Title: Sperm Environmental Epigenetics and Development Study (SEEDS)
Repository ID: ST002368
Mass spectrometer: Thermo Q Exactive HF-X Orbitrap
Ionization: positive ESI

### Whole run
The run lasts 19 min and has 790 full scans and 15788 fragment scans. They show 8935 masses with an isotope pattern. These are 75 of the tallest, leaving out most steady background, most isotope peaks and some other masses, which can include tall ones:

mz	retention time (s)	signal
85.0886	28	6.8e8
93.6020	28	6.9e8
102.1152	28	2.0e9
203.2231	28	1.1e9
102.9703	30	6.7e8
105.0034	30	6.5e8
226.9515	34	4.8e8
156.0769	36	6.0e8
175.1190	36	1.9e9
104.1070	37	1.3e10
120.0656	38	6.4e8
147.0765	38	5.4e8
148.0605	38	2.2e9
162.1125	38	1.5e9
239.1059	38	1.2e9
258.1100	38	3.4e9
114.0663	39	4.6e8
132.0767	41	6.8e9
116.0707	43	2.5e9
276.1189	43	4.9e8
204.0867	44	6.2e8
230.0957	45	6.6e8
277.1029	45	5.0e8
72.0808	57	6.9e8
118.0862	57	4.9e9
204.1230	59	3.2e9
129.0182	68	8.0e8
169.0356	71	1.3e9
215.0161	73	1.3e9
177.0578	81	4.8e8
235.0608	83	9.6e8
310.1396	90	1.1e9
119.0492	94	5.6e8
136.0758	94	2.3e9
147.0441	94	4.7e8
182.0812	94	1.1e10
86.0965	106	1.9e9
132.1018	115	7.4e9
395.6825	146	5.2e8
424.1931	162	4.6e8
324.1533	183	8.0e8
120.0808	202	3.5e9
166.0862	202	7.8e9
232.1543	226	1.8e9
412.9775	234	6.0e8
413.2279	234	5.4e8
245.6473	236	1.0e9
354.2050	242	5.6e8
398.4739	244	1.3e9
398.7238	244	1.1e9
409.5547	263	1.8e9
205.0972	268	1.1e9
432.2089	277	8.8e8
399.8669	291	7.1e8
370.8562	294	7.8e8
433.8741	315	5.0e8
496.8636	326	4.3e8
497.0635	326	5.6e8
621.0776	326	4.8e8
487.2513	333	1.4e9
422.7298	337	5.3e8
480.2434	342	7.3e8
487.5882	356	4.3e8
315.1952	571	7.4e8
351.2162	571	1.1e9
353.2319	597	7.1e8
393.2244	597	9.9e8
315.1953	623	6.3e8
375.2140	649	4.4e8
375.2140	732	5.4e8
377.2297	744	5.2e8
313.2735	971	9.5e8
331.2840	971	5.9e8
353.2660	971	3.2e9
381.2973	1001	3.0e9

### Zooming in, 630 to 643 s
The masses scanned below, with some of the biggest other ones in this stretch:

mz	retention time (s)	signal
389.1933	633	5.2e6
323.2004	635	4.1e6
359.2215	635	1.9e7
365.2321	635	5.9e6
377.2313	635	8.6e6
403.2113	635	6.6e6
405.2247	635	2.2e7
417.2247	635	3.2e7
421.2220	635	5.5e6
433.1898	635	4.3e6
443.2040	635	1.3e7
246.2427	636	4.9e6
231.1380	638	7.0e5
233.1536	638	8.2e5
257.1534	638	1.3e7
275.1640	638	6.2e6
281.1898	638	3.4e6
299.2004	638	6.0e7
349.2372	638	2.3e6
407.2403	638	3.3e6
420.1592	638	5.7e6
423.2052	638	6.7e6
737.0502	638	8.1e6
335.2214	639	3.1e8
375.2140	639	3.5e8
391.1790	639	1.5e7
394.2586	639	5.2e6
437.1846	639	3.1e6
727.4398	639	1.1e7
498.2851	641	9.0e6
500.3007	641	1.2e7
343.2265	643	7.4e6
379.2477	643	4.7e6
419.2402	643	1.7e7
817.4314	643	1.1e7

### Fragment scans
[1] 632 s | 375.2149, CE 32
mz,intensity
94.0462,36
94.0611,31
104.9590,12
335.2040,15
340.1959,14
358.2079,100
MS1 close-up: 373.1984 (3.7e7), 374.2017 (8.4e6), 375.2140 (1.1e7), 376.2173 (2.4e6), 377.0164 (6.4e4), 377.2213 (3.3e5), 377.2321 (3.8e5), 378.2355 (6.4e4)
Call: Tentative composition C20H32NaO5+. A better scan would help confirm this.

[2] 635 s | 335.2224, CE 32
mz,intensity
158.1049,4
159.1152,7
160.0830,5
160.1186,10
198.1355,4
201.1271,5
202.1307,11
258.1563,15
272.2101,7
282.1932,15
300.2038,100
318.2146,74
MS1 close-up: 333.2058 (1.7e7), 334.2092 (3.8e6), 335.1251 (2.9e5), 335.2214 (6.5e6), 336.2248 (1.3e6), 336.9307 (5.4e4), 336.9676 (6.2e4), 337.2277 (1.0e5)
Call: Tentative composition C20H31O4+. This spectrum alone may not be enough to confirm it. Much of the strong signal is not assigned to this ion.

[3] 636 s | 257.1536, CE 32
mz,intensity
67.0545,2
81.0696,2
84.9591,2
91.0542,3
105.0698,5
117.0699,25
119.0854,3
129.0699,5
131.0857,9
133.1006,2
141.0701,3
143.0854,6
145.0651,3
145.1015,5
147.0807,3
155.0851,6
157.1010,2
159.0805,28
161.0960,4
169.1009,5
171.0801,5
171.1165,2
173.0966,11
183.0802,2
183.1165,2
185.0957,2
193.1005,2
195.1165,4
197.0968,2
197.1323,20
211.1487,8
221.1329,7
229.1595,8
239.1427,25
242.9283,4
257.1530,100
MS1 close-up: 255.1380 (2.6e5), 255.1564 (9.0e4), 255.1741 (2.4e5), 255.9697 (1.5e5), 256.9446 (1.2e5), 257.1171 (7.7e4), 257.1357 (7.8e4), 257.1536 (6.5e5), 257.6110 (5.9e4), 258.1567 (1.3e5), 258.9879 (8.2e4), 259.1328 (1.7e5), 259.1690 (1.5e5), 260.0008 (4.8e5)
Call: Ion formula C17H21O2+; adduct and structure open. Estimated probability 1.00.
Peak formulas, by exact mass: 67.0545 C5H7+ (C12H14O2 lost); 81.0696 C6H9+ (C11H12O2 lost); 91.0542 C7H7+ (C10H14O2 lost); 105.0698 C8H9+ (C9H12O2 lost); 117.0699 C9H9+ (C8H12O2 lost); 119.0854 C9H11+ (C8H10O2 lost); 129.0699 C10H9+ (C7H12O2 lost); 131.0857 C10H11+ (C7H10O2 lost); 133.1006 C10H13+ (C7H8O2 lost); 141.0701 C11H9+ (C6H12O2 lost); 143.0854 C11H11+ (C6H10O2 lost); 145.0651 C10H9O+ (C7H12O lost); 145.1015 C11H13+ (C6H8O2 lost); 147.0807 C10H11O+ (C7H10O lost); 155.0851 C12H11+ (C5H10O2 lost); 157.1010 C12H13+ (C5H8O2 lost); 159.0805 C11H11O+ (C6H10O lost); 161.0960 C11H13O+ (C6H8O lost); 169.1009 C13H13+ (C4H8O2 lost); 171.0801 C12H11O+ (C5H10O lost); 171.1165 C13H15+ (C4H6O2 lost); 173.0966 C12H13O+ (C5H8O lost); 183.0802 C13H11O+ (C4H10O lost); 183.1165 C14H15+ (C3H6O2 lost); 185.0957 C13H13O+ (C4H8O lost); 193.1005 C15H13+; 195.1165 C15H15+ (C2H6O2 lost); 197.0968 C14H13O+ (C3H8O lost); 197.1323 C15H17+ (C2H4O2 lost); 211.1487 C16H19+ (CH2O2 lost); 221.1329 C17H17+ (2 H2O lost); 229.1595 C16H21O+ (CO lost); 239.1427 C17H19O+ (H2O lost); 257.1530 C17H21O2+ (precursor)

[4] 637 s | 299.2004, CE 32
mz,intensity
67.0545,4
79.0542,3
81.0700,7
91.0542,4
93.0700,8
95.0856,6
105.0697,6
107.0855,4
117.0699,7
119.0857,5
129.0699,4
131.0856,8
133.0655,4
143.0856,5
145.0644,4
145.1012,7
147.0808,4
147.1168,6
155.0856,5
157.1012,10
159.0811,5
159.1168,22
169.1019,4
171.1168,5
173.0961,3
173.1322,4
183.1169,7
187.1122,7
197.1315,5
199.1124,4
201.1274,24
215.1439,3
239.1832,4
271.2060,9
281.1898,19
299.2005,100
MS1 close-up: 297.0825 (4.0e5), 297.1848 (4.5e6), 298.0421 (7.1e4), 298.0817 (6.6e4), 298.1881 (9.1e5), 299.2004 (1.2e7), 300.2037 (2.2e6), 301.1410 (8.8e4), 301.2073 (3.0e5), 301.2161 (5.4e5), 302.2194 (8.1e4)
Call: Ion formula C20H27O2+; adduct and structure open. Estimated probability 1.00.
Peak formulas, by exact mass: 67.0545 C5H7+; 79.0542 C6H7+; 81.0700 C6H9+; 91.0542 C7H7+; 93.0700 C7H9+; 95.0856 C7H11+; 105.0697 C8H9+ (C12H18O2 lost); 107.0855 C8H11+ (C12H16O2 lost); 117.0699 C9H9+ (C11H18O2 lost); 119.0857 C9H11+ (C11H16O2 lost); 129.0699 C10H9+ (C10H18O2 lost); 131.0856 C10H11+ (C10H16O2 lost); 133.0655 C9H9O+ (C11H18O lost); 143.0856 C11H11+ (C9H16O2 lost); 145.0644 C10H9O+ (C10H18O lost); 145.1012 C11H13+ (C9H14O2 lost); 147.0808 C10H11O+ (C10H16O lost); 147.1168 C11H15+ (C9H12O2 lost); 155.0856 C12H11+ (C8H16O2 lost); 157.1012 C12H13+ (C8H14O2 lost); 159.0811 C11H11O+ (C9H16O lost); 159.1168 C12H15+ (C8H12O2 lost); 169.1019 C13H13+ (C7H14O2 lost); 171.1168 C13H15+ (C7H12O2 lost); 173.0961 C12H13O+ (C8H14O lost); 173.1322 C13H17+ (C7H10O2 lost); 183.1169 C14H15+ (C6H12O2 lost); 187.1122 C13H15O+ (C7H12O lost); 199.1124 C14H15O+ (C6H12O lost); 201.1274 C14H17O+ (C6H10O lost); 215.1439 C15H19O+ (C5H8O lost); 271.2060 C19H27O+ (CO lost); 281.1898 C20H25O+ (H2O lost); 299.2005 C20H27O2+ (precursor)

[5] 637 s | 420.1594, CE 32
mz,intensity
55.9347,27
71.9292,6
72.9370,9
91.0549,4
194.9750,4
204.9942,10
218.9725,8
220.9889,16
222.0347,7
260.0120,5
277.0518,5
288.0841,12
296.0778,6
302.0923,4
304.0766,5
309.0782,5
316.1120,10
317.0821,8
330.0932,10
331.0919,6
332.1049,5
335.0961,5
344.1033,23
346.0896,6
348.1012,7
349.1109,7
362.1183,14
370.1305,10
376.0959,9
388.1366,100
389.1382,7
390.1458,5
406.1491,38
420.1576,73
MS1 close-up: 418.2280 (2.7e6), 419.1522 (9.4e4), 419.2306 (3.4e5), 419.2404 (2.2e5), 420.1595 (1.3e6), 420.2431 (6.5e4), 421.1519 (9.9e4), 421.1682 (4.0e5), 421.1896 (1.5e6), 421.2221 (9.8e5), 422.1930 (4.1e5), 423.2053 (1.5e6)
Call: Likely iron adduct ion: FeC18H35NO4Cl+. A better scan would help confirm this. Estimated probability 0.78.

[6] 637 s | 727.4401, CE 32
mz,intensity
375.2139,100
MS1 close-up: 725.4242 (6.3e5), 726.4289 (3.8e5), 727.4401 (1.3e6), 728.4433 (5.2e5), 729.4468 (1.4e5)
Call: Tentative composition C40H64NaO10+. A better scan would help confirm this. Estimated probability 0.88.
Peak formulas, by exact mass: 375.2139 C20H32NaO5+

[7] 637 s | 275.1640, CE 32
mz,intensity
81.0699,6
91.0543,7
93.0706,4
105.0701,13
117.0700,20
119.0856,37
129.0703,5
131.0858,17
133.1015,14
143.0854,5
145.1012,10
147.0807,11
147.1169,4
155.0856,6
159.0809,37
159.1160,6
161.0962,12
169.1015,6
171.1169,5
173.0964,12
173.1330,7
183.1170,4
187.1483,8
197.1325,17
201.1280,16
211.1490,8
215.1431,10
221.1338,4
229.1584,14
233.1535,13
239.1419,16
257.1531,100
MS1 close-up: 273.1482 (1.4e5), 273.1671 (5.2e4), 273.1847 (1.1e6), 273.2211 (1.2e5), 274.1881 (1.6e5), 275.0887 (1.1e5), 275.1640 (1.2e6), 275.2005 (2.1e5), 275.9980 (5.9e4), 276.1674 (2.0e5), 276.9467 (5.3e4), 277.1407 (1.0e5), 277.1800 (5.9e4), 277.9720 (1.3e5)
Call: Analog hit: parthenolide | C=C1C(=O)OC2C1CCC(C)=CCCC1(C)OC21 | [M+H]+ | delta +26.0157 | +C2H2. 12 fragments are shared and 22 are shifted. Formula C17H22O3, [M+H]+. Most simply C2H2 more (two carbons and a double bond), position undetermined. The formula is firmer than the structure.
Peak formulas, by exact mass: 81.0699 C6H9+ (C11H14O3 lost); 91.0543 C7H7+ (C10H16O3 lost); 93.0706 C7H9+ (C10H14O3 lost); 105.0701 C8H9+ (C9H14O3 lost); 117.0700 C9H9+ (C8H14O3 lost); 119.0856 C9H11+ (C8H12O3 lost); 129.0703 C10H9+ (C7H14O3 lost); 131.0858 C10H11+ (C7H12O3 lost); 133.1015 C10H13+ (C7H10O3 lost); 143.0854 C11H11+ (C6H12O3 lost); 145.1012 C11H13+ (C6H10O3 lost); 147.0807 C10H11O+ (C7H12O2 lost); 147.1169 C11H15+ (C6H8O3 lost); 155.0856 C12H11+ (C5H12O3 lost); 159.0809 C11H11O+ (C6H12O2 lost); 159.1160 C12H15+ (C5H8O3 lost); 161.0962 C11H13O+ (C6H10O2 lost); 169.1015 C13H13+ (C4H10O3 lost); 171.1169 C13H15+ (C4H8O3 lost); 173.0964 C12H13O+ (C5H10O2 lost); 173.1330 C13H17+ (C4H6O3 lost); 183.1170 C14H15+ (C3H8O3 lost); 187.1483 C14H19+ (C3H4O3 lost); 197.1325 C15H17+ (C2H6O3 lost); 201.1280 C14H17O+ (C3H6O2 lost); 211.1490 C16H19+ (CH2O2 + H2O lost); 215.1431 C15H19O+ (C2H4O2 lost); 229.1584 C16H21O+ (CH2O2 lost); 257.1531 C17H21O2+ (H2O lost)

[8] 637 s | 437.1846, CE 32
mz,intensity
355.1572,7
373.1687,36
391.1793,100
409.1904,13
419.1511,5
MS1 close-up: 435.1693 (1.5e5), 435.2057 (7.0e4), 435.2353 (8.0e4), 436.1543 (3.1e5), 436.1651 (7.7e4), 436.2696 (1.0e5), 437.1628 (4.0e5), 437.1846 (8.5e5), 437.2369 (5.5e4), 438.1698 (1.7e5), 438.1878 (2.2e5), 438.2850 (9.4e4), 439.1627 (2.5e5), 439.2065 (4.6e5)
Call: Precursor loses CO to 409.1904, CH2O2 to 391.1793, CH2O2 + H2O to 373.1687. Formula: undetermined. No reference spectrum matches.

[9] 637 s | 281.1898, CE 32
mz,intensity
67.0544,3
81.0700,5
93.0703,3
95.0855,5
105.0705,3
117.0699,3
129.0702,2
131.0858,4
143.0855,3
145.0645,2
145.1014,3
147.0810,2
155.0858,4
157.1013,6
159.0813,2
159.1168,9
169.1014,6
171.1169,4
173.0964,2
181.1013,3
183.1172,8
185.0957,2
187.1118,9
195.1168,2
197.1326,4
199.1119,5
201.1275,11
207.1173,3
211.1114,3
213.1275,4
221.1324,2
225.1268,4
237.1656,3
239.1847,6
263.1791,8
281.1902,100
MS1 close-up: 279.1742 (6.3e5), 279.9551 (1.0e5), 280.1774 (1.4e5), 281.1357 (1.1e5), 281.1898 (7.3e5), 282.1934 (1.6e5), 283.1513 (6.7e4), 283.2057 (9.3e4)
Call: Ion formula C20H25O+; adduct and structure open. Estimated probability 0.97.
Peak formulas, by exact mass: 67.0544 C5H7+; 81.0700 C6H9+; 93.0703 C7H9+ (C13H16O lost); 95.0855 C7H11+ (C13H14O lost); 105.0705 C8H9+ (C12H16O lost); 117.0699 C9H9+ (C11H16O lost); 129.0702 C10H9+ (C10H16O lost); 131.0858 C10H11+ (C10H14O lost); 143.0855 C11H11+ (C9H14O lost); 145.0645 C10H9O+ (C10H16 lost); 145.1014 C11H13+ (C9H12O lost); 147.0810 C10H11O+ (C10H14 lost); 155.0858 C12H11+ (C8H14O lost); 157.1013 C12H13+ (C8H12O lost); 159.0813 C11H11O+ (C9H14 lost); 159.1168 C12H15+ (C8H10O lost); 169.1014 C13H13+ (C7H12O lost); 171.1169 C13H15+ (C7H10O lost); 173.0964 C12H13O+ (C8H12 lost); 181.1013 C14H13+ (C6H12O lost); 183.1172 C14H15+ (C6H10O lost); 185.0957 C13H13O+ (C7H12 lost); 187.1118 C13H15O+ (C7H10 lost); 195.1168 C15H15+ (C5H10O lost); 197.1326 C15H17+ (C5H8O lost); 199.1119 C14H15O+ (C6H10 lost); 201.1275 C14H17O+ (C6H8 lost); 207.1173 C16H15+ (C4H10O lost); 211.1114 C15H15O+ (C5H10 lost); 213.1275 C15H17O+ (C5H8 lost); 221.1324 C17H17+ (C3H8O lost); 225.1268 C16H17O+ (C4H8 lost); 263.1791 C20H23+ (H2O lost); 281.1902 C20H25O+ (precursor)

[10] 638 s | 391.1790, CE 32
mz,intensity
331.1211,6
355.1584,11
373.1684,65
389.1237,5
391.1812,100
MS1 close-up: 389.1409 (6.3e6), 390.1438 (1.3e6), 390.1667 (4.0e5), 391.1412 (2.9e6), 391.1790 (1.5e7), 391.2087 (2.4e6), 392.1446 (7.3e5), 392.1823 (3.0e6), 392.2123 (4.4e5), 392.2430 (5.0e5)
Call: Reads as metal adduct ion. Estimated probability 0.50.

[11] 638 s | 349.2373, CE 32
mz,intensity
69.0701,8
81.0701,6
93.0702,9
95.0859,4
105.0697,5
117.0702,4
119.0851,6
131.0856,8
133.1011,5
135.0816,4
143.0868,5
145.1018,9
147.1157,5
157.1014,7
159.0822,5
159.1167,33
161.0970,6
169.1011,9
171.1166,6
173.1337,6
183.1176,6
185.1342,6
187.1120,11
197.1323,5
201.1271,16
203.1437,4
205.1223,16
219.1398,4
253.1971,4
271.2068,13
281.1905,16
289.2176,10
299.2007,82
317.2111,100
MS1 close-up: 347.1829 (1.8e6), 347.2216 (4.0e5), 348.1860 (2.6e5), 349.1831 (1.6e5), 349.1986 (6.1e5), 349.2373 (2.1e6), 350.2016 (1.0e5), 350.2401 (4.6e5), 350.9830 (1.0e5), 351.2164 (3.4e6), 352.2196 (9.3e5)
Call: Ion formula C21H33O4+; adduct and structure open. Estimated probability 1.00.
Peak formulas, by exact mass: 69.0701 C5H9+; 81.0701 C6H9+; 93.0702 C7H9+; 95.0859 C7H11+; 105.0697 C8H9+; 117.0702 C9H9+; 119.0851 C9H11+; 131.0856 C10H11+; 133.1011 C10H13+; 145.1018 C11H13+; 157.1014 C12H13+ (C9H20O4 lost); 159.1167 C12H15+ (C9H18O4 lost); 161.0970 C11H13O+ (C10H20O3 lost); 169.1011 C13H13+; 171.1166 C13H15+ (C8H18O4 lost); 183.1176 C14H15+; 187.1120 C13H15O+ (C8H18O3 lost); 201.1271 C14H17O+ (C7H16O3 lost); 203.1437 C14H19O+ (C7H14O3 lost); 205.1223 C13H17O2+ (C8H16O2 lost); 271.2068 C19H27O+ (C2H6O3 lost); 281.1905 C20H25O+; 299.2007 C20H27O2+; 317.2111 C20H29O3+ (CH4O lost)

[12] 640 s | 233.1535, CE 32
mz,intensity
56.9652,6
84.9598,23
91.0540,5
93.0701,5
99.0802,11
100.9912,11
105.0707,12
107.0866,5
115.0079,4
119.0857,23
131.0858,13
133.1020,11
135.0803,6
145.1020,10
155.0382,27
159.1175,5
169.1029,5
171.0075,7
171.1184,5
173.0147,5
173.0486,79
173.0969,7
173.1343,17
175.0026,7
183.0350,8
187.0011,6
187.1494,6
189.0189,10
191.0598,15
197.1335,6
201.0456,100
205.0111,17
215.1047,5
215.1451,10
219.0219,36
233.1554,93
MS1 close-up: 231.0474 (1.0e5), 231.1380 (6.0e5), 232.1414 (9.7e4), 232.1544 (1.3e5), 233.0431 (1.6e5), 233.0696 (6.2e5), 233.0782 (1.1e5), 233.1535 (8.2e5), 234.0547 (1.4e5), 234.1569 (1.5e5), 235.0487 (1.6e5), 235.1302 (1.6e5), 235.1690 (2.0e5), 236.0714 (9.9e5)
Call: Elutes with scan 7, which has this ion among its fragments, so it may be a piece broken off in the ion source. Going by this scan only: Fragments with one fitting formula: 135.0803 C9H11O+, 131.0858 C10H11+, 119.0857 C9H11+, 99.0802 C6H11O+, 93.0701 C7H9+, 91.0540 C7H7+. Formula: undetermined. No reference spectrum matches. The spectrum may be mixed.

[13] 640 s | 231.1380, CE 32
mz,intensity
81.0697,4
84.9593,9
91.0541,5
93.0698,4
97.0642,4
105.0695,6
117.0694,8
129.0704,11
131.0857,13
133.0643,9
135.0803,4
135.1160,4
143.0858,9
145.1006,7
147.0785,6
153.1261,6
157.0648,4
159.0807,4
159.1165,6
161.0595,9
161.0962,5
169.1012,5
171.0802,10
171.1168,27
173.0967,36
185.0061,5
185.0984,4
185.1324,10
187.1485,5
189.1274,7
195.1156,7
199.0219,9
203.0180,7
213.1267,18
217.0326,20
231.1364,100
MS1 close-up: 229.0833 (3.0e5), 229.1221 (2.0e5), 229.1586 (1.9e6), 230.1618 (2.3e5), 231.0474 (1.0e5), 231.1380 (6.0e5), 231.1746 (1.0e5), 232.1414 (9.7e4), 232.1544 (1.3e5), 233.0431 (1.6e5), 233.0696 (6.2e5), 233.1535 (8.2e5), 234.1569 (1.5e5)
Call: Precursor loses H2O to 213.1267, C2H2O to 189.1274, CH2O2 to 185.1324, C2H4O2 to 171.1168. Fragments with one fitting formula: 171.1168 C13H15+, 169.1012 C13H13+, 159.1165 C12H15+, 143.0858 C11H11+, 135.0803 C9H11O+, 131.0857 C10H11+, 129.0704 C10H9+, 105.0695 C8H9+, 93.0698 C7H9+, 91.0541 C7H7+, 81.0697 C6H9+. Formula: undetermined. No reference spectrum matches.

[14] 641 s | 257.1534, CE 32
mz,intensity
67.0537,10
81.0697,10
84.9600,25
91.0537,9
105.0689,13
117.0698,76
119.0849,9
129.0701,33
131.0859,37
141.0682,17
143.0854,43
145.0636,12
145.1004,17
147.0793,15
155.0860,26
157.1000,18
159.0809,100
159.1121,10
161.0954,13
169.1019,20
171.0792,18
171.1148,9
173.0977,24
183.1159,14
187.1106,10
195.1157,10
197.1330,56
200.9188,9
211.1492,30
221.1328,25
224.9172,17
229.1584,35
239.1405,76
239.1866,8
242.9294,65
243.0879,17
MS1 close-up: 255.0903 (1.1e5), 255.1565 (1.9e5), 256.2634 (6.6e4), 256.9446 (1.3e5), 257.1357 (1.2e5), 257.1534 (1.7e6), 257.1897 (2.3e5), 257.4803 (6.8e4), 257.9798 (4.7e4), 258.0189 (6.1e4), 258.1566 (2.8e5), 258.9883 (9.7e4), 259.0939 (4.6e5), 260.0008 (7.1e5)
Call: Elutes with scan 7, and the two masses fit one molecule, C17H22O3, as [M+H]+ there and [M+H-H2O]+ here. Going by this scan only: Precursor loses CO to 229.1584, 2 H2O to 221.1328, CH2O2 to 211.1492, C2H4O2 to 197.1330. Fragments with one fitting formula: 169.1019 C13H13+, 155.0860 C12H11+, 143.0854 C11H11+, 131.0859 C10H11+, 129.0701 C10H9+, 117.0698 C9H9+, 81.0697 C6H9+, 67.0537 C5H7+. Formula: undetermined. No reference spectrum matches.

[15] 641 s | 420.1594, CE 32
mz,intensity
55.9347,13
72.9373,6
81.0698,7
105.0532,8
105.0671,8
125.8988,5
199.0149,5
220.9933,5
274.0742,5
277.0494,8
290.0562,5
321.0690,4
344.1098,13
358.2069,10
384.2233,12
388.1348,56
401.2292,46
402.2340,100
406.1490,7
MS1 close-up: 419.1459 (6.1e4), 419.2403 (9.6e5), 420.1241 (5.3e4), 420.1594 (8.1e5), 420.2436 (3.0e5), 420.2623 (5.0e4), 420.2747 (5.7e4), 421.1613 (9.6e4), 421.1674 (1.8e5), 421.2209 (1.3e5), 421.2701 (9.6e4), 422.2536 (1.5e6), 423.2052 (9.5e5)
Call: Likely iron adduct ion: FeC18H35NO4Cl+. A better scan would help confirm this. Estimated probability 0.78.

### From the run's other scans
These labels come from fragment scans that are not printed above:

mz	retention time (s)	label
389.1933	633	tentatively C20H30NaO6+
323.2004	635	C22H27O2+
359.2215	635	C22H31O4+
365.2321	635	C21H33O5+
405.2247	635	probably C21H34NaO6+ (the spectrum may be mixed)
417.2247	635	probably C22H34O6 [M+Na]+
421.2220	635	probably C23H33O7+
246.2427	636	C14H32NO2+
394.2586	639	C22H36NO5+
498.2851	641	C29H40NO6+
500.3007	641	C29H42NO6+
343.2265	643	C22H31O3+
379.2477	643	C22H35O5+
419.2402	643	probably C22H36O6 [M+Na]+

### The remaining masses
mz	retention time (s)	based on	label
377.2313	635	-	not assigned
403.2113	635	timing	probably [M+H-H2O]+ of the molecule that gives 421.2220 (C23H32O7)
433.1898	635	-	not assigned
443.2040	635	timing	probably [M+Na]+ of the molecule that gives 421.2220 (C23H32O7)
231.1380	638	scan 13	not assigned
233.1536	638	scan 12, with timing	probably an in-source fragment of the molecule that gives 275.1640 (C17H22O3)
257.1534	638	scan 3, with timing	probably [M+H-H2O]+ of the molecule that gives 275.1640 (C17H22O3)
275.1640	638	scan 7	probably C17H22O3 [M+H]+
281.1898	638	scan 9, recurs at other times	C20H25O+ (perhaps background, or a peak's tail)
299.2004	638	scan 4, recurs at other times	C20H27O2+ (perhaps background, or a peak's tail)
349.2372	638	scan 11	C21H33O4+
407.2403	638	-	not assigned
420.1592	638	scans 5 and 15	probably an iron adduct ion
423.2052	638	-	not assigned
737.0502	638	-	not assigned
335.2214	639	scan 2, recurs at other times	tentatively C20H31O4+ (the spectrum may be mixed) (perhaps background, or a peak's tail)
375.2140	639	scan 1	tentatively C20H32NaO5+
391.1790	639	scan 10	probably a metal adduct ion
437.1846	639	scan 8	not assigned
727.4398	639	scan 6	tentatively C40H64NaO10+
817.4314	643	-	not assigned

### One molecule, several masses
- At 635 s, 3 masses probably come from one molecule, C23H32O7: 421.2220 [M+H]+, 443.2040 [M+Na]+ and 403.2113 [M+H-H2O]+.
- At 638 s, 3 masses probably come from one molecule, C17H22O3: 275.1640 [M+H]+, 257.1534 [M+H-H2O]+ and 233.1536 fragment.